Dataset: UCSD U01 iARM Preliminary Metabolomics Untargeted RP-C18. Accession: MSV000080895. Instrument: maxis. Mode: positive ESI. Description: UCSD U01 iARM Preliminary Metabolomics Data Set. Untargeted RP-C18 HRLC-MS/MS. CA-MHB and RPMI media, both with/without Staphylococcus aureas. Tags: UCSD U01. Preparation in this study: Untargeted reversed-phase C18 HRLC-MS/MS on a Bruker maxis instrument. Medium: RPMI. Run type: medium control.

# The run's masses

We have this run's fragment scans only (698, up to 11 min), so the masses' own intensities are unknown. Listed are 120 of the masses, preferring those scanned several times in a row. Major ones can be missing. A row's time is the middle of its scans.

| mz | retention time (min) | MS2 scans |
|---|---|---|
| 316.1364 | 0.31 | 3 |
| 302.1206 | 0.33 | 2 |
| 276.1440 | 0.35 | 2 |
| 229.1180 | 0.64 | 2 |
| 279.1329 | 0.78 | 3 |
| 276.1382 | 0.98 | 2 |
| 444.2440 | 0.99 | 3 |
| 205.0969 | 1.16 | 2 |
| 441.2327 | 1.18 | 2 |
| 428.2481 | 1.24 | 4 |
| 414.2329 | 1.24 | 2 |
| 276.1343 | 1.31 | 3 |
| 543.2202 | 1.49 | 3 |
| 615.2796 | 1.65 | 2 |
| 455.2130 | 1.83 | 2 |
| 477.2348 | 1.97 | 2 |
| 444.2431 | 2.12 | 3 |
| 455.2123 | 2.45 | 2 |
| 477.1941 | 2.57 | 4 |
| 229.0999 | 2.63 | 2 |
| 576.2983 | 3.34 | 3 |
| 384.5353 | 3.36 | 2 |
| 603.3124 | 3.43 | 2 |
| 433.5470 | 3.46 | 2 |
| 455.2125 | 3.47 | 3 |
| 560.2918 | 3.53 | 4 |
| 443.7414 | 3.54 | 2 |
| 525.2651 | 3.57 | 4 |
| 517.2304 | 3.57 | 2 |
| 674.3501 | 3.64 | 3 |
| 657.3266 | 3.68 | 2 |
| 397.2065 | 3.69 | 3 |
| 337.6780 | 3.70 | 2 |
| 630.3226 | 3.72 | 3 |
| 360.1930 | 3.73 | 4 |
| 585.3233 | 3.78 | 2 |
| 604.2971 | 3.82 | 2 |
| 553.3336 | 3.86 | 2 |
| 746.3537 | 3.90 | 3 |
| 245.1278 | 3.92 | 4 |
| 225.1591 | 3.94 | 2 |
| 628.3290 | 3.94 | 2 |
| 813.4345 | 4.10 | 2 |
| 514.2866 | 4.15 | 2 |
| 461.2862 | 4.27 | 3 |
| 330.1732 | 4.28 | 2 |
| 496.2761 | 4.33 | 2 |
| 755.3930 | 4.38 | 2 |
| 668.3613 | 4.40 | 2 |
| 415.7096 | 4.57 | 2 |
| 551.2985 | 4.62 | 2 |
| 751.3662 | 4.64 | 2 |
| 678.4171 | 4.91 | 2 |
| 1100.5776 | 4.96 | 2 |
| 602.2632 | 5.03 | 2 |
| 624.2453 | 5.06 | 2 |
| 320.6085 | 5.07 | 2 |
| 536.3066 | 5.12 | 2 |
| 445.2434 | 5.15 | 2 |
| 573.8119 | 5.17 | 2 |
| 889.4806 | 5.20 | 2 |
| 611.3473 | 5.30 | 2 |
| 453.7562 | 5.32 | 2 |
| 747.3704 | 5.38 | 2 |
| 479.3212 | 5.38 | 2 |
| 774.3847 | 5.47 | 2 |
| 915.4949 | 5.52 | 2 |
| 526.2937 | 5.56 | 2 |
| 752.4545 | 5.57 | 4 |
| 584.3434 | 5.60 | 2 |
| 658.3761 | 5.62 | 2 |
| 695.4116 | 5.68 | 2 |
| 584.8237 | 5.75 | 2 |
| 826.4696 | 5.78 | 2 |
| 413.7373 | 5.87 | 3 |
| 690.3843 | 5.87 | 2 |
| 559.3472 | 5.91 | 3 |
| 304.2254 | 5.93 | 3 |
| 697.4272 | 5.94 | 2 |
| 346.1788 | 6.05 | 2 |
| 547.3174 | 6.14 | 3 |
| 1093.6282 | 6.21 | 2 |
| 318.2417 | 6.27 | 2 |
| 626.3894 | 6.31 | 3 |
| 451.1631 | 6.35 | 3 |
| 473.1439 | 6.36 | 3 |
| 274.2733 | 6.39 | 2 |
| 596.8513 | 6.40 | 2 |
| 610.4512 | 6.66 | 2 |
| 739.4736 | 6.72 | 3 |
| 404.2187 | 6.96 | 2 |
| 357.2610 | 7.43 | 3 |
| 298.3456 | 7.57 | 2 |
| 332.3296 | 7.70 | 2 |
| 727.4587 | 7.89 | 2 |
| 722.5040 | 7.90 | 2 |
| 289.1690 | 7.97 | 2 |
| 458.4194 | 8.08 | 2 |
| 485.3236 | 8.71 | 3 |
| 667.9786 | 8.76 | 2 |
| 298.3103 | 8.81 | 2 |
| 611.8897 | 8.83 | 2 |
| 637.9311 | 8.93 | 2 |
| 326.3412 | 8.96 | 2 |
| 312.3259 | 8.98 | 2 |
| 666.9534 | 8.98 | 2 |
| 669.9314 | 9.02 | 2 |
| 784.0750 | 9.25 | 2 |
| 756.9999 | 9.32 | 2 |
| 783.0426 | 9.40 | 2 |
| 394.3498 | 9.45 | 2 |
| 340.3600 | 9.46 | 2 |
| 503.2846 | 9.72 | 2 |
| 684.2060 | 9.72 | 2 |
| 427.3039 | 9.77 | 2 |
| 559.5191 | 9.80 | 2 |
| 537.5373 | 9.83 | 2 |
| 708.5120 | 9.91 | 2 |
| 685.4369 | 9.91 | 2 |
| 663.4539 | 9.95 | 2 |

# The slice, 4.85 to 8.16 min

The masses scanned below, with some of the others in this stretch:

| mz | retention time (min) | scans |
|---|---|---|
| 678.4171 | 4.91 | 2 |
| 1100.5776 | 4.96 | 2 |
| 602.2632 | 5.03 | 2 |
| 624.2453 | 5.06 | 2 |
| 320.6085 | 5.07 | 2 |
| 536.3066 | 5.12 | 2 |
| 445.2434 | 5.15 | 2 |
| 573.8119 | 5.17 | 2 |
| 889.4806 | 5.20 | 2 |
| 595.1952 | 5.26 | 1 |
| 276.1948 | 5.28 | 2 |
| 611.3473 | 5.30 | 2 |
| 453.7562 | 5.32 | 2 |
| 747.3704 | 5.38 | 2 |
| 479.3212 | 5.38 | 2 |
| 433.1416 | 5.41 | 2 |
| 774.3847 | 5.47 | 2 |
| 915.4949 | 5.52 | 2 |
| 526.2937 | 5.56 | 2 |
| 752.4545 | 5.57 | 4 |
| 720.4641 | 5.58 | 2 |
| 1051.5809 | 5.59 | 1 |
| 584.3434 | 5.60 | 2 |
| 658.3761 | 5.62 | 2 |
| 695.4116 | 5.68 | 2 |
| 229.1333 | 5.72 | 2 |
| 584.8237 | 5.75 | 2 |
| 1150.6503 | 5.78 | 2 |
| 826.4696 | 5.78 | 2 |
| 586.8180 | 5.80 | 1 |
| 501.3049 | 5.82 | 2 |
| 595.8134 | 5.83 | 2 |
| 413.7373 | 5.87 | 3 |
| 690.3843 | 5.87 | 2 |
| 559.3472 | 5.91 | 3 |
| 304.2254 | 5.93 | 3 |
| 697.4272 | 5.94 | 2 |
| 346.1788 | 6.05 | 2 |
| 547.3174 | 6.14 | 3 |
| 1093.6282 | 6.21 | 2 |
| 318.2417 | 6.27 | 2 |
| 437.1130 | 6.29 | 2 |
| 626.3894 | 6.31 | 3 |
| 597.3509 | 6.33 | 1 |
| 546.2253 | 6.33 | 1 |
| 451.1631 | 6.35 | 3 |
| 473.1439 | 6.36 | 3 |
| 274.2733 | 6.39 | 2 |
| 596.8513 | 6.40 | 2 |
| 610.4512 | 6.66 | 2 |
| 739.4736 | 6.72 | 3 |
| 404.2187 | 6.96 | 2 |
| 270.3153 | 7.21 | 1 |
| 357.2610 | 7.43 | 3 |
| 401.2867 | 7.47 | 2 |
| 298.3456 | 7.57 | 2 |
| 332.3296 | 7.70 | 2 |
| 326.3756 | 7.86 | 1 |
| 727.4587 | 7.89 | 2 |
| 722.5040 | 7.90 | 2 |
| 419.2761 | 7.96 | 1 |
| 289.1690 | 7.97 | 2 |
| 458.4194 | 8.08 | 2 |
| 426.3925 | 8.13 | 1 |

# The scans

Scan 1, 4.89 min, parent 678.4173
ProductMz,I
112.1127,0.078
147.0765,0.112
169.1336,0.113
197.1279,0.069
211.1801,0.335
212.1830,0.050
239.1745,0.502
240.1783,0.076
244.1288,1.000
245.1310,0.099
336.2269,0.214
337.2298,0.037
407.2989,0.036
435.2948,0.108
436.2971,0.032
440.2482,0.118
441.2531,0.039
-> Ion formula probably C33H56N7O8+.
Annotated peaks:
112.1127 C7H14N+
147.0765 C5H11N2O3+
169.1336 C9H17N2O+
211.1801 C12H23N2O+

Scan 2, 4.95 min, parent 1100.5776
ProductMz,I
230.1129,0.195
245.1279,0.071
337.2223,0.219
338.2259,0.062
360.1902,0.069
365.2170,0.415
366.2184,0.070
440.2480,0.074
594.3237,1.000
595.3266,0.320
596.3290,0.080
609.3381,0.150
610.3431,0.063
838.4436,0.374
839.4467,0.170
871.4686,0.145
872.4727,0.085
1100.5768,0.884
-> Ion formula C55H78N11O13+; adduct and structure open. Likely class: Carboxylic acids and derivatives.

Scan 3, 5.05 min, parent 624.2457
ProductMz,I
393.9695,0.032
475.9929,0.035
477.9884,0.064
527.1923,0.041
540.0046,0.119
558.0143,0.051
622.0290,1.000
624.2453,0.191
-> Ion formula C29H39N5NaO7S+; adduct and structure open. Another ion of the same compound would help confirm this. Much of the strong signal is not assigned to this ion.

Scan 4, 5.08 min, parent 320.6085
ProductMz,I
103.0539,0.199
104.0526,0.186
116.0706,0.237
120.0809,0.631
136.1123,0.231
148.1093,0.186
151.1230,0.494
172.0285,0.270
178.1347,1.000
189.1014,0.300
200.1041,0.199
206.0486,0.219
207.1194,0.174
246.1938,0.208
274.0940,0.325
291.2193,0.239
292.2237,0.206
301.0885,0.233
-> Small ions: 116.0706 C5H10NO2+. Formula: undetermined. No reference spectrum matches.

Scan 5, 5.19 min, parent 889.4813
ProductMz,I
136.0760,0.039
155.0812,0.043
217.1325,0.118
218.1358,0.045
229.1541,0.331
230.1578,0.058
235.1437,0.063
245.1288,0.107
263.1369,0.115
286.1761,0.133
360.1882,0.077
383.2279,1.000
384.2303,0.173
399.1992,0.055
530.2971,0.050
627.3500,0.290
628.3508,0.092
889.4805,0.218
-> Tentatively CCC(C)C(NC(=O)C1CCCN1C(=O)CNC(=O)C1CCCN1C(=O)C(Cc1ccccc1)NC(=O)C1CCCN1C(=O)C(Cc1ccc(O)cc1)NC(=O)C(N)C(C)C)C(=O)O or a related isomer (C46H64N8O10, [M+H]+). Likely class: Carboxylic acids and derivatives.
Structure candidates for C46H64N8O10 [M+H]+, most likely first:
CCC(C)C(NC(=O)C1CCCN1C(=O)CNC(=O)C1CCCN1C(=O)C(Cc1ccccc1)NC(=O)C1CCCN1C(=O)C(Cc1ccc(O)cc1)NC(=O)C(N)C(C)C)C(=O)O 0.38
none of these 0.62

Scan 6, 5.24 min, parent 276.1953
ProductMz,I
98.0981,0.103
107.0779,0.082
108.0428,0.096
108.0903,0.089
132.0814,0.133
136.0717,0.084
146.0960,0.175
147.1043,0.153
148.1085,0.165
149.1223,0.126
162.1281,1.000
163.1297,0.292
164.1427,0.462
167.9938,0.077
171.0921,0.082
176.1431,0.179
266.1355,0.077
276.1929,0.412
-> Ion formula probably C17H26NO2+.
Annotated peaks:
98.0981 C6H12N+ loss of C11H14O2
132.0814 C9H10N+ loss of C8H16O2
146.0960 C10H12N+ loss of C7H14O2
162.1281 C11H16N+ loss of C6H10O2
164.1427 C11H18N+ loss of C6H8O2
176.1431 C12H18N+ loss of C5H8O2

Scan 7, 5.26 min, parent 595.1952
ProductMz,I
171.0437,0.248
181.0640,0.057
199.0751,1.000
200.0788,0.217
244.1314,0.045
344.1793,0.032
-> Candidate ion formulas, none certain: C21H36N2NaO16+ 0.16. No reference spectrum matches.

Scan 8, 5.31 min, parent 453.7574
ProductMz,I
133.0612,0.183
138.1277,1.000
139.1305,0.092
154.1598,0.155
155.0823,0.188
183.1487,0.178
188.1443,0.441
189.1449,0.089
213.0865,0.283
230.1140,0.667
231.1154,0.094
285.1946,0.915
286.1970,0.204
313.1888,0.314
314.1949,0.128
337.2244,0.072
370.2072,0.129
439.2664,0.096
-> Small ions: 154.1598 C10H20N+. Formula: undetermined. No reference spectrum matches.

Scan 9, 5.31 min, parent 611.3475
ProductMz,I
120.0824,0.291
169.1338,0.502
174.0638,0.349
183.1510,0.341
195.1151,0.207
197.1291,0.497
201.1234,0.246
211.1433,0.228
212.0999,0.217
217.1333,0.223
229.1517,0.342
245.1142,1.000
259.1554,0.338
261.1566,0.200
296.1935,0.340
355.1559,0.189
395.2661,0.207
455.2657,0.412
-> Formula: undetermined. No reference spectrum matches.

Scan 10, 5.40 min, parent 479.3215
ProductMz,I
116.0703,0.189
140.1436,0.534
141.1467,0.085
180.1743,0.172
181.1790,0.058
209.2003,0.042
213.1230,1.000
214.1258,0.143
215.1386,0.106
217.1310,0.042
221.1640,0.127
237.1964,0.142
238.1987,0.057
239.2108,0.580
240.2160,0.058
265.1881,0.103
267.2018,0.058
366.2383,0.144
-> Ion C25H43N4O5+, likely [M+H]+ of C25H42N4O5; structure open.
Annotated peaks:
116.0703 C5H10NO2+
140.1436 C9H18N+
180.1743 C12H22N+
209.2003 C13H25N2+
213.1230 C10H17N2O3+
215.1386 C10H19N2O3+
217.1310 C8H17N4O3+
237.1964 C14H25N2O+
239.2108 C14H27N2O+
265.1881 C10H25N4O4+
267.2018 C10H27N4O4+
366.2383 C19H32N3O4+ loss of C6H11NO

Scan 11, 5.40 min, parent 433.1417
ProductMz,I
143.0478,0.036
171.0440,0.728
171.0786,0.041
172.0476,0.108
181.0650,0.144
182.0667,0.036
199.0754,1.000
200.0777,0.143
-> [M+H]+ of C21H24N2O6S, probably CCOc1ccc2ccccc2c1C(=O)NC(C(=O)O)C1NC(C(=O)O)C(C)(C)S1.
Structure candidates for C21H24N2O6S [M+H]+, most likely first:
CCOc1ccc2ccccc2c1C(=O)NC(C(=O)O)C1NC(C(=O)O)C(C)(C)S1 0.70
none of these 0.30
Annotated peaks:
171.0786 C7H11N2O3+

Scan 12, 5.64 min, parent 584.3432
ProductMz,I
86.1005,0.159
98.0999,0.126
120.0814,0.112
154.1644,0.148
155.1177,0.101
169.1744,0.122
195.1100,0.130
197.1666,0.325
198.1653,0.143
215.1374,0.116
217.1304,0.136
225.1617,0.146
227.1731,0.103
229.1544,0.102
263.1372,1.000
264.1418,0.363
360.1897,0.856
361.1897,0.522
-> Ion C31H46N5O6+, likely [M+H]+ of C31H45N5O6; structure open. Likely class: Polypeptides. This scan alone may not settle the call.
Annotated peaks:
120.0814 C8H10N+
155.1177 C8H15N2O+
195.1100 C5H15N4O4+
197.1666 C11H21N2O+
217.1304 C8H17N4O3+
225.1617 C12H21N2O2+
229.1544 C11H21N2O3+

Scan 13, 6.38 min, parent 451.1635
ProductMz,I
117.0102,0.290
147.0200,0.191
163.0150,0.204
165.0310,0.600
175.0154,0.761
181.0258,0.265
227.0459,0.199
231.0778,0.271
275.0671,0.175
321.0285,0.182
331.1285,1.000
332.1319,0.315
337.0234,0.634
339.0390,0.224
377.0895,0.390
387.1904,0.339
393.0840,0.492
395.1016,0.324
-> Ion formula probably C19H33O8P2+.
Annotated peaks:
147.0200 C5H8O3P+
163.0150 C5H8O4P+
165.0310 C5H10O4P+
175.0154 C6H8O4P+
181.0258 C5H10O5P+
227.0459 C10H12O4P+
231.0778 C10H16O4P+
321.0285 C11H15O7P2+ loss of C8H18O
337.0234 C11H15O8P2+ loss of C8H18
339.0390 C11H17O8P2+ loss of C8H16
377.0895 C15H23O7P2+ loss of C4H10O
393.0840 C15H23O8P2+ loss of C4H10
395.1016 C15H25O8P2+ loss of C4H8

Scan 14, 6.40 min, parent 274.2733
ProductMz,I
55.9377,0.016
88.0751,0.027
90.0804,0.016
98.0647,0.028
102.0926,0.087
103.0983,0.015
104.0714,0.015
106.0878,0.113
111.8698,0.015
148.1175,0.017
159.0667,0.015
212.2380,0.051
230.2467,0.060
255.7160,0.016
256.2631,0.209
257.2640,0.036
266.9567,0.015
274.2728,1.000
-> Ion formula probably C16H36NO2+.
Structure candidates, most likely first:
Palmitic acid, CCCCCCCCCCCCCCCC(=O)O as [M+NH4]+ 0.25
Lauryldiethanolamine, CCCCCCCCCCCCN(CCO)CCO as [M+H]+ 0.20
none of these 0.55
Annotated peaks:
88.0751 C4H10NO+ loss of C12H26O
102.0926 C5H12NO+ loss of C11H24O
104.0714 C4H10NO2+ loss of C12H26
106.0878 C4H12NO2+ loss of C12H24
212.2380 C14H30N+ loss of C2H6O2
230.2467 C14H32NO+ loss of C2H4O
256.2631 C16H34NO+ loss of H2O
274.2728 precursor

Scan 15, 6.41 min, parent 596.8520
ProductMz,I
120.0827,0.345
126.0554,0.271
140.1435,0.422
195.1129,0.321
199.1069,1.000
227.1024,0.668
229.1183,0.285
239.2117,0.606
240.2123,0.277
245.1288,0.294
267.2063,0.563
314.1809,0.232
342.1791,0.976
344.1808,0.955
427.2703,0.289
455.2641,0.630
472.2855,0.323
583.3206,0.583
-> Small ions: 140.1435 C9H18N+. Formula: undetermined. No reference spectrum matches.

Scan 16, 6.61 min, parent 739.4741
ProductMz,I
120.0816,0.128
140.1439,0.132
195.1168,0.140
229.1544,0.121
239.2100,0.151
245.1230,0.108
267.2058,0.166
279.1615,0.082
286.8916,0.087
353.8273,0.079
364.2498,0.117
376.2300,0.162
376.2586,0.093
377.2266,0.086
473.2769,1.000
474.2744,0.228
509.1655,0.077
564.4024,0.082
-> Ion C40H63N6O7+, likely [M+H]+ of C40H62N6O7; structure open. This scan alone may not settle the call.
Annotated peaks:
120.0816 C8H10N+
140.1439 C9H18N+
195.1168 C15H15+
229.1544 C11H21N2O3+
239.2100 C14H27N2O+

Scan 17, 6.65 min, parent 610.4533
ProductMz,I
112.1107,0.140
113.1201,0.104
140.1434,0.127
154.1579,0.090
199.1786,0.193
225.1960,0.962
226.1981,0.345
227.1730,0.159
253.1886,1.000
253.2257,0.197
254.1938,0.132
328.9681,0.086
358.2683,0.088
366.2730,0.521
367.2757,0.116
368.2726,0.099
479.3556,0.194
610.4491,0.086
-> Small ions: 154.1579 C10H20N+, 140.1434 C9H18N+, 112.1107 C7H14N+. Formula: undetermined. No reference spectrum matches.

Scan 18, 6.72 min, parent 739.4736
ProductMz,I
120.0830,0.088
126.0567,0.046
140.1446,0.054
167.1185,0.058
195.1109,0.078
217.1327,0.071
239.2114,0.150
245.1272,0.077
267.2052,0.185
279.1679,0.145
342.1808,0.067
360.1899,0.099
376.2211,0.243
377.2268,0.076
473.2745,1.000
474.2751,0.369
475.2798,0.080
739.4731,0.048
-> Ion C40H63N6O7+, likely [M+H]+ of C40H62N6O7; structure open. Likely class: Polypeptides.
Annotated peaks:
120.0830 C8H10N+
126.0567 C6H8NO2+
140.1446 C9H18N+
167.1185 C9H15N2O+
239.2114 C14H27N2O+
279.1679 C10H23N4O5+
739.4731 precursor

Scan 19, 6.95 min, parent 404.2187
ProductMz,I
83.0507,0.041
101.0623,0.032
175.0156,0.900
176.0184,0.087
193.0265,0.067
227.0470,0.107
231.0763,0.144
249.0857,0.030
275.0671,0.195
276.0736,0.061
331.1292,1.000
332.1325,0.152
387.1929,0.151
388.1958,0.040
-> Ion formula probably C19H35NO6P+.
Structure candidates for C19H31O6P [M+NH4]+, most likely first:
CC(C)(C)c1ccc(OP2(=O)OCC(CO)(CO)CO2)c(C(C)(C)C)c1 (in silico) 0.16
none of these 0.84
Annotated peaks:
83.0507 C5H7O+
175.0156 C6H8O4P+
193.0265 C6H10O5P+
231.0763 C10H16O4P+ loss of C9H19NO2
275.0671 C11H16O6P+ loss of C8H19N
331.1292 C15H24O6P+ loss of C4H11N
387.1929 C19H32O6P+ loss of NH3

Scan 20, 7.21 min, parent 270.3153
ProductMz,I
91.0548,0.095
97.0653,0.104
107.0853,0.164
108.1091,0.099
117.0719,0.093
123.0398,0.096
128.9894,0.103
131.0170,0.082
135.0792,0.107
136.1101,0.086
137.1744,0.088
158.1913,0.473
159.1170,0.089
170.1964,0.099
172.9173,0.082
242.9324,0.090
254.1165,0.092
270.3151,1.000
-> Ion formula probably C18H40N+.

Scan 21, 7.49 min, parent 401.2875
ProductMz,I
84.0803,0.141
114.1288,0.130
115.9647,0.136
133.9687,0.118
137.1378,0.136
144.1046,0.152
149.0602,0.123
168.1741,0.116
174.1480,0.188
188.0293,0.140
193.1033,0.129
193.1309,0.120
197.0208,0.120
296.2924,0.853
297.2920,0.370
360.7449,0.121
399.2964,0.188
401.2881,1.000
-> Small ions: 168.1741 C11H22N+, 114.1288 C7H16N+, 84.0803 C5H10N+. Formula: undetermined. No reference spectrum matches.

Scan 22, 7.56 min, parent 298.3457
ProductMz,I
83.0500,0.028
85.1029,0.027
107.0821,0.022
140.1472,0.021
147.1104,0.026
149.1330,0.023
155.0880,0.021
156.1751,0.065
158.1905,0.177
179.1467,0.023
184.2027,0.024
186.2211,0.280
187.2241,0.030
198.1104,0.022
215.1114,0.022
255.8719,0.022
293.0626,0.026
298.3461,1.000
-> Ion formula probably C20H44N+. Likely class: Organonitrogen compounds.
Annotated peaks:
85.1029 C6H13+
156.1751 C10H22N+ loss of C10H22
158.1905 C10H24N+ loss of C10H20
186.2211 C12H28N+ loss of C8H16
298.3461 precursor

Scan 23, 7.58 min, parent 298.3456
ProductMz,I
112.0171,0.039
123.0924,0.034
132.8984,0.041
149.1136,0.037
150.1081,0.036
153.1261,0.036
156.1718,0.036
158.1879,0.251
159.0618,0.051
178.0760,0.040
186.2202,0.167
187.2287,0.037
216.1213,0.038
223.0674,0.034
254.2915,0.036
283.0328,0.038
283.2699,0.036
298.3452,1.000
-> Ion formula probably C20H44N+. This scan alone may not settle the call.

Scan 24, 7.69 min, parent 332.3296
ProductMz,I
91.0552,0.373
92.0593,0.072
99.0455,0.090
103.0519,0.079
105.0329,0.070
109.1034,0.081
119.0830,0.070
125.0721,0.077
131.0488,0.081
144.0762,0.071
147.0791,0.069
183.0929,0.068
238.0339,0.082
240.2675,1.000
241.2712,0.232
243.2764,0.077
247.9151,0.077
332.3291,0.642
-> Tentatively Benzyl-dimethyl-tetradecylammonium, CCCCCCCCCCCCCC[N+](C)(C)Cc1ccccc1 or a related isomer (C23H42N, [M]+).
Annotated peaks:
91.0552 C7H7+
109.1034 C8H13+
240.2675 C16H34N+ loss of C7H8
332.3291 precursor

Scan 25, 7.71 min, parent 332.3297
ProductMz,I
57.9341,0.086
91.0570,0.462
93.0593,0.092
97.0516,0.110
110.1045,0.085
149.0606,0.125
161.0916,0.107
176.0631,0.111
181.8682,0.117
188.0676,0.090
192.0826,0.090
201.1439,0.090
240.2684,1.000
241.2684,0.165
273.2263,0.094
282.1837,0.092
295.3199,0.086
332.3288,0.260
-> Tentatively Benzyl-dimethyl-tetradecylammonium, CCCCCCCCCCCCCC[N+](C)(C)Cc1ccccc1 or a related isomer (C23H42N, [M]+).

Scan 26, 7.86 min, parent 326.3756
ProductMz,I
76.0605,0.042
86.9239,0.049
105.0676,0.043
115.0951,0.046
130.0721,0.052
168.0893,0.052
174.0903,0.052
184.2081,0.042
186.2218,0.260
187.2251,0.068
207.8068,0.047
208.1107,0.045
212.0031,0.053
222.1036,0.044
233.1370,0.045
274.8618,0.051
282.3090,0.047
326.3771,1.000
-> Ion formula probably C22H48N+. This scan alone may not settle the call.

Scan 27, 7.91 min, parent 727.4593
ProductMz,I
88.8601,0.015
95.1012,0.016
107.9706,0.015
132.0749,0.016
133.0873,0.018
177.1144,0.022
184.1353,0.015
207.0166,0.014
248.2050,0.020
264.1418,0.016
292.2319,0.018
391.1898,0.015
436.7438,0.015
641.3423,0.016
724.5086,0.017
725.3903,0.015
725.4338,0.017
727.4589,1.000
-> Ion formula probably C37H68NaO12+. Another ion of the same compound would help confirm this.

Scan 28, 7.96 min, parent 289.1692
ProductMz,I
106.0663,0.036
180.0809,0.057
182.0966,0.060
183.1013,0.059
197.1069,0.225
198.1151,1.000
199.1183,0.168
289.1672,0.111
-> Tentatively DTPD, Cc1ccccc1Nc1ccc(Nc2ccccc2C)cc1 (C20H20N2, [M+H]+). Likely class: Benzene and substituted derivatives.
Structure candidates for C20H20N2 [M+H]+, most likely first:
DTPD, Cc1ccccc1Nc1ccc(Nc2ccccc2C)cc1 0.68
1-N,4-N-bis(4-methylphenyl)benzene-1,4-diamine, Cc1ccc(Nc2ccc(Nc3ccc(C)cc3)cc2)cc1 0.08
1-N,4-N-bis(3-methylphenyl)benzene-1,4-diamine, Cc1cccc(Nc2ccc(Nc3cccc(C)c3)cc2)c1 0.03
none of these 0.21
Annotated peaks:
180.0809 C13H10N+ loss of C7H11N
182.0966 C13H12N+ loss of C7H9N
197.1069 C13H13N2+ loss of C7H8

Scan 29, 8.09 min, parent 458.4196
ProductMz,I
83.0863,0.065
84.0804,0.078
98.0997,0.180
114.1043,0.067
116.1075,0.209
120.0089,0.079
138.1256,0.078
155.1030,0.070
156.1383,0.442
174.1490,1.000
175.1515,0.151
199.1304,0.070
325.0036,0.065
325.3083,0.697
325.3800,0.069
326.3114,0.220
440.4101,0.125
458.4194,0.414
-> A weak lead: Cer 27:0;O3, C27H55NO4, [M+H]+.
Annotated peaks:
83.0863 C6H11+
84.0804 C5H10N+
116.1075 C6H14NO+
156.1383 C9H18NO+
174.1490 C9H20NO2+
325.3083 C21H41O2+ loss of C6H15NO2
440.4101 C27H54NO3+ loss of H2O
458.4194 precursor

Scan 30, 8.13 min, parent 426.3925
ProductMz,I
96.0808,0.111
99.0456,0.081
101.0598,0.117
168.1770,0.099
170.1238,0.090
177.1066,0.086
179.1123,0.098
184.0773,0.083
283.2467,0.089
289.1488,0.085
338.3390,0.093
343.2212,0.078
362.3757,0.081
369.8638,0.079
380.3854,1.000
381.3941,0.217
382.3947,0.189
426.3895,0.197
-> Neutral losses: CH2O2 to 380.3854. Small ions: 168.1770 C11H22N+. Formula: undetermined. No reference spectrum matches.

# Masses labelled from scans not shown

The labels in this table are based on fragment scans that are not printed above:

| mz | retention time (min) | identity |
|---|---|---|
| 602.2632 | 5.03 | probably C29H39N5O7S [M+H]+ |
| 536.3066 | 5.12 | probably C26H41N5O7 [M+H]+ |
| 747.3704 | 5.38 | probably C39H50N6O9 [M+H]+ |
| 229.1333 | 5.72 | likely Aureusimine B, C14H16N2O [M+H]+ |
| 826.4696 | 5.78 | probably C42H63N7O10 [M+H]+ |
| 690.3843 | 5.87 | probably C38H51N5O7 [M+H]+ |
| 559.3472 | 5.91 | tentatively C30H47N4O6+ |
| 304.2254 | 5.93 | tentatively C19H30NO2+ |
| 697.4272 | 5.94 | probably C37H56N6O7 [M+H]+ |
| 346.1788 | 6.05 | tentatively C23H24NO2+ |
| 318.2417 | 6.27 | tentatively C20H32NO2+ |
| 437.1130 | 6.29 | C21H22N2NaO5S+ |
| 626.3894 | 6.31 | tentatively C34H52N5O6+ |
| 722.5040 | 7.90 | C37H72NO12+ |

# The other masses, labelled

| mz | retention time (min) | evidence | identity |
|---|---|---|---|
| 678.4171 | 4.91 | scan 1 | tentatively C33H56N7O8+ |
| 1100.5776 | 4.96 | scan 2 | C55H78N11O13+ |
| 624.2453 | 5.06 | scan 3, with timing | probably [M+Na]+ of the molecule that gives 602.2632 (C29H39N5O7S) |
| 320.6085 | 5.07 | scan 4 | not assigned |
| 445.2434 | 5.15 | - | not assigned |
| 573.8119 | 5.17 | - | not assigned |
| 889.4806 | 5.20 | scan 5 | tentatively CCC(C)C(NC(=O)C1CCCN1C(=O)CNC(=O)C1CCCN1C(=O)C(Cc1ccccc1)NC(=O)C1CCCN1C(=O)C(Cc1ccc(O)cc1)NC(=O)C(N)C(C)C)C(=O)O or an isomer, C46H64N8O10 [M+H]+ |
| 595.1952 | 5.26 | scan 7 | not assigned |
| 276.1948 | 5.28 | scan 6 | tentatively C17H26NO2+ |
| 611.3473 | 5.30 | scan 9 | not assigned |
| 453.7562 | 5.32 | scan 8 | not assigned |
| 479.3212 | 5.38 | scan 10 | probably C25H42N4O5 [M+H]+ |
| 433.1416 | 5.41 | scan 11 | likely CCOc1ccc2ccccc2c1C(=O)NC(C(=O)O)C1NC(C(=O)O)C(C)(C)S1, C21H24N2O6S [M+H]+ |
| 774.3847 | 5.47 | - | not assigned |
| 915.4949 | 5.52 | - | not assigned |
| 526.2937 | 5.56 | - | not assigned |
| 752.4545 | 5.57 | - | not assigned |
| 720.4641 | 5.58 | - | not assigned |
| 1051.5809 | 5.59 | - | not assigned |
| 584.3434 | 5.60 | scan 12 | probably C31H45N5O6 [M+H]+ |
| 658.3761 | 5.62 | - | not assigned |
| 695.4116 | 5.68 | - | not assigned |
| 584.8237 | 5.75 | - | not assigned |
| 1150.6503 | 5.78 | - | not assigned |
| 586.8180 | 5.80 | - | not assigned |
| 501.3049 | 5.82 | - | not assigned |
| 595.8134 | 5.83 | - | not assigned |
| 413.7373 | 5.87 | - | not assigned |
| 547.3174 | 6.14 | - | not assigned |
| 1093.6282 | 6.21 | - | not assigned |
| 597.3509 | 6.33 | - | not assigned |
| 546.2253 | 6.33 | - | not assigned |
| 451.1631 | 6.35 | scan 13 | tentatively C19H33O8P2+ |
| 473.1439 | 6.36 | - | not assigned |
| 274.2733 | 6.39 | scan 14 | tentatively C16H36NO2+ |
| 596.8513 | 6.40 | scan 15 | not assigned |
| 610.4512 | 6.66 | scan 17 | not assigned |
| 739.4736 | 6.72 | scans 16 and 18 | probably C40H62N6O7 [M+H]+ |
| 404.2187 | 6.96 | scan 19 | tentatively C19H35NO6P+ |
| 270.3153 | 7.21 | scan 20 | tentatively C18H40N+ |
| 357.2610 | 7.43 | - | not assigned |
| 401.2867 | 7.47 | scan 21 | not assigned |
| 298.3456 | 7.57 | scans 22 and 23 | tentatively C20H44N+ |
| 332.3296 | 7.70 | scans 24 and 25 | tentatively Benzyl-dimethyl-tetradecylammonium or an isomer, C23H42N [M]+, usually a lab contaminant |
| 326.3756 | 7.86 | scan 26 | tentatively C22H48N+ |
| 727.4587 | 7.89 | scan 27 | tentatively C37H68NaO12+ |
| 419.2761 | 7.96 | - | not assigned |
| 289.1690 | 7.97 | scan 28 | tentatively DTPD, C20H20N2 [M+H]+, usually a lab contaminant |
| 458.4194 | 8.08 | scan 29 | tentatively Cer 27:0;O3, C27H55NO4 [M+H]+ |
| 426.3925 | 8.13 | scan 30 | not assigned |

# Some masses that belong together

- At 5.03 min, 2 masses probably come from one molecule, C29H39N5O7S: 602.2632 [M+H]+ and 624.2453 [M+Na]+.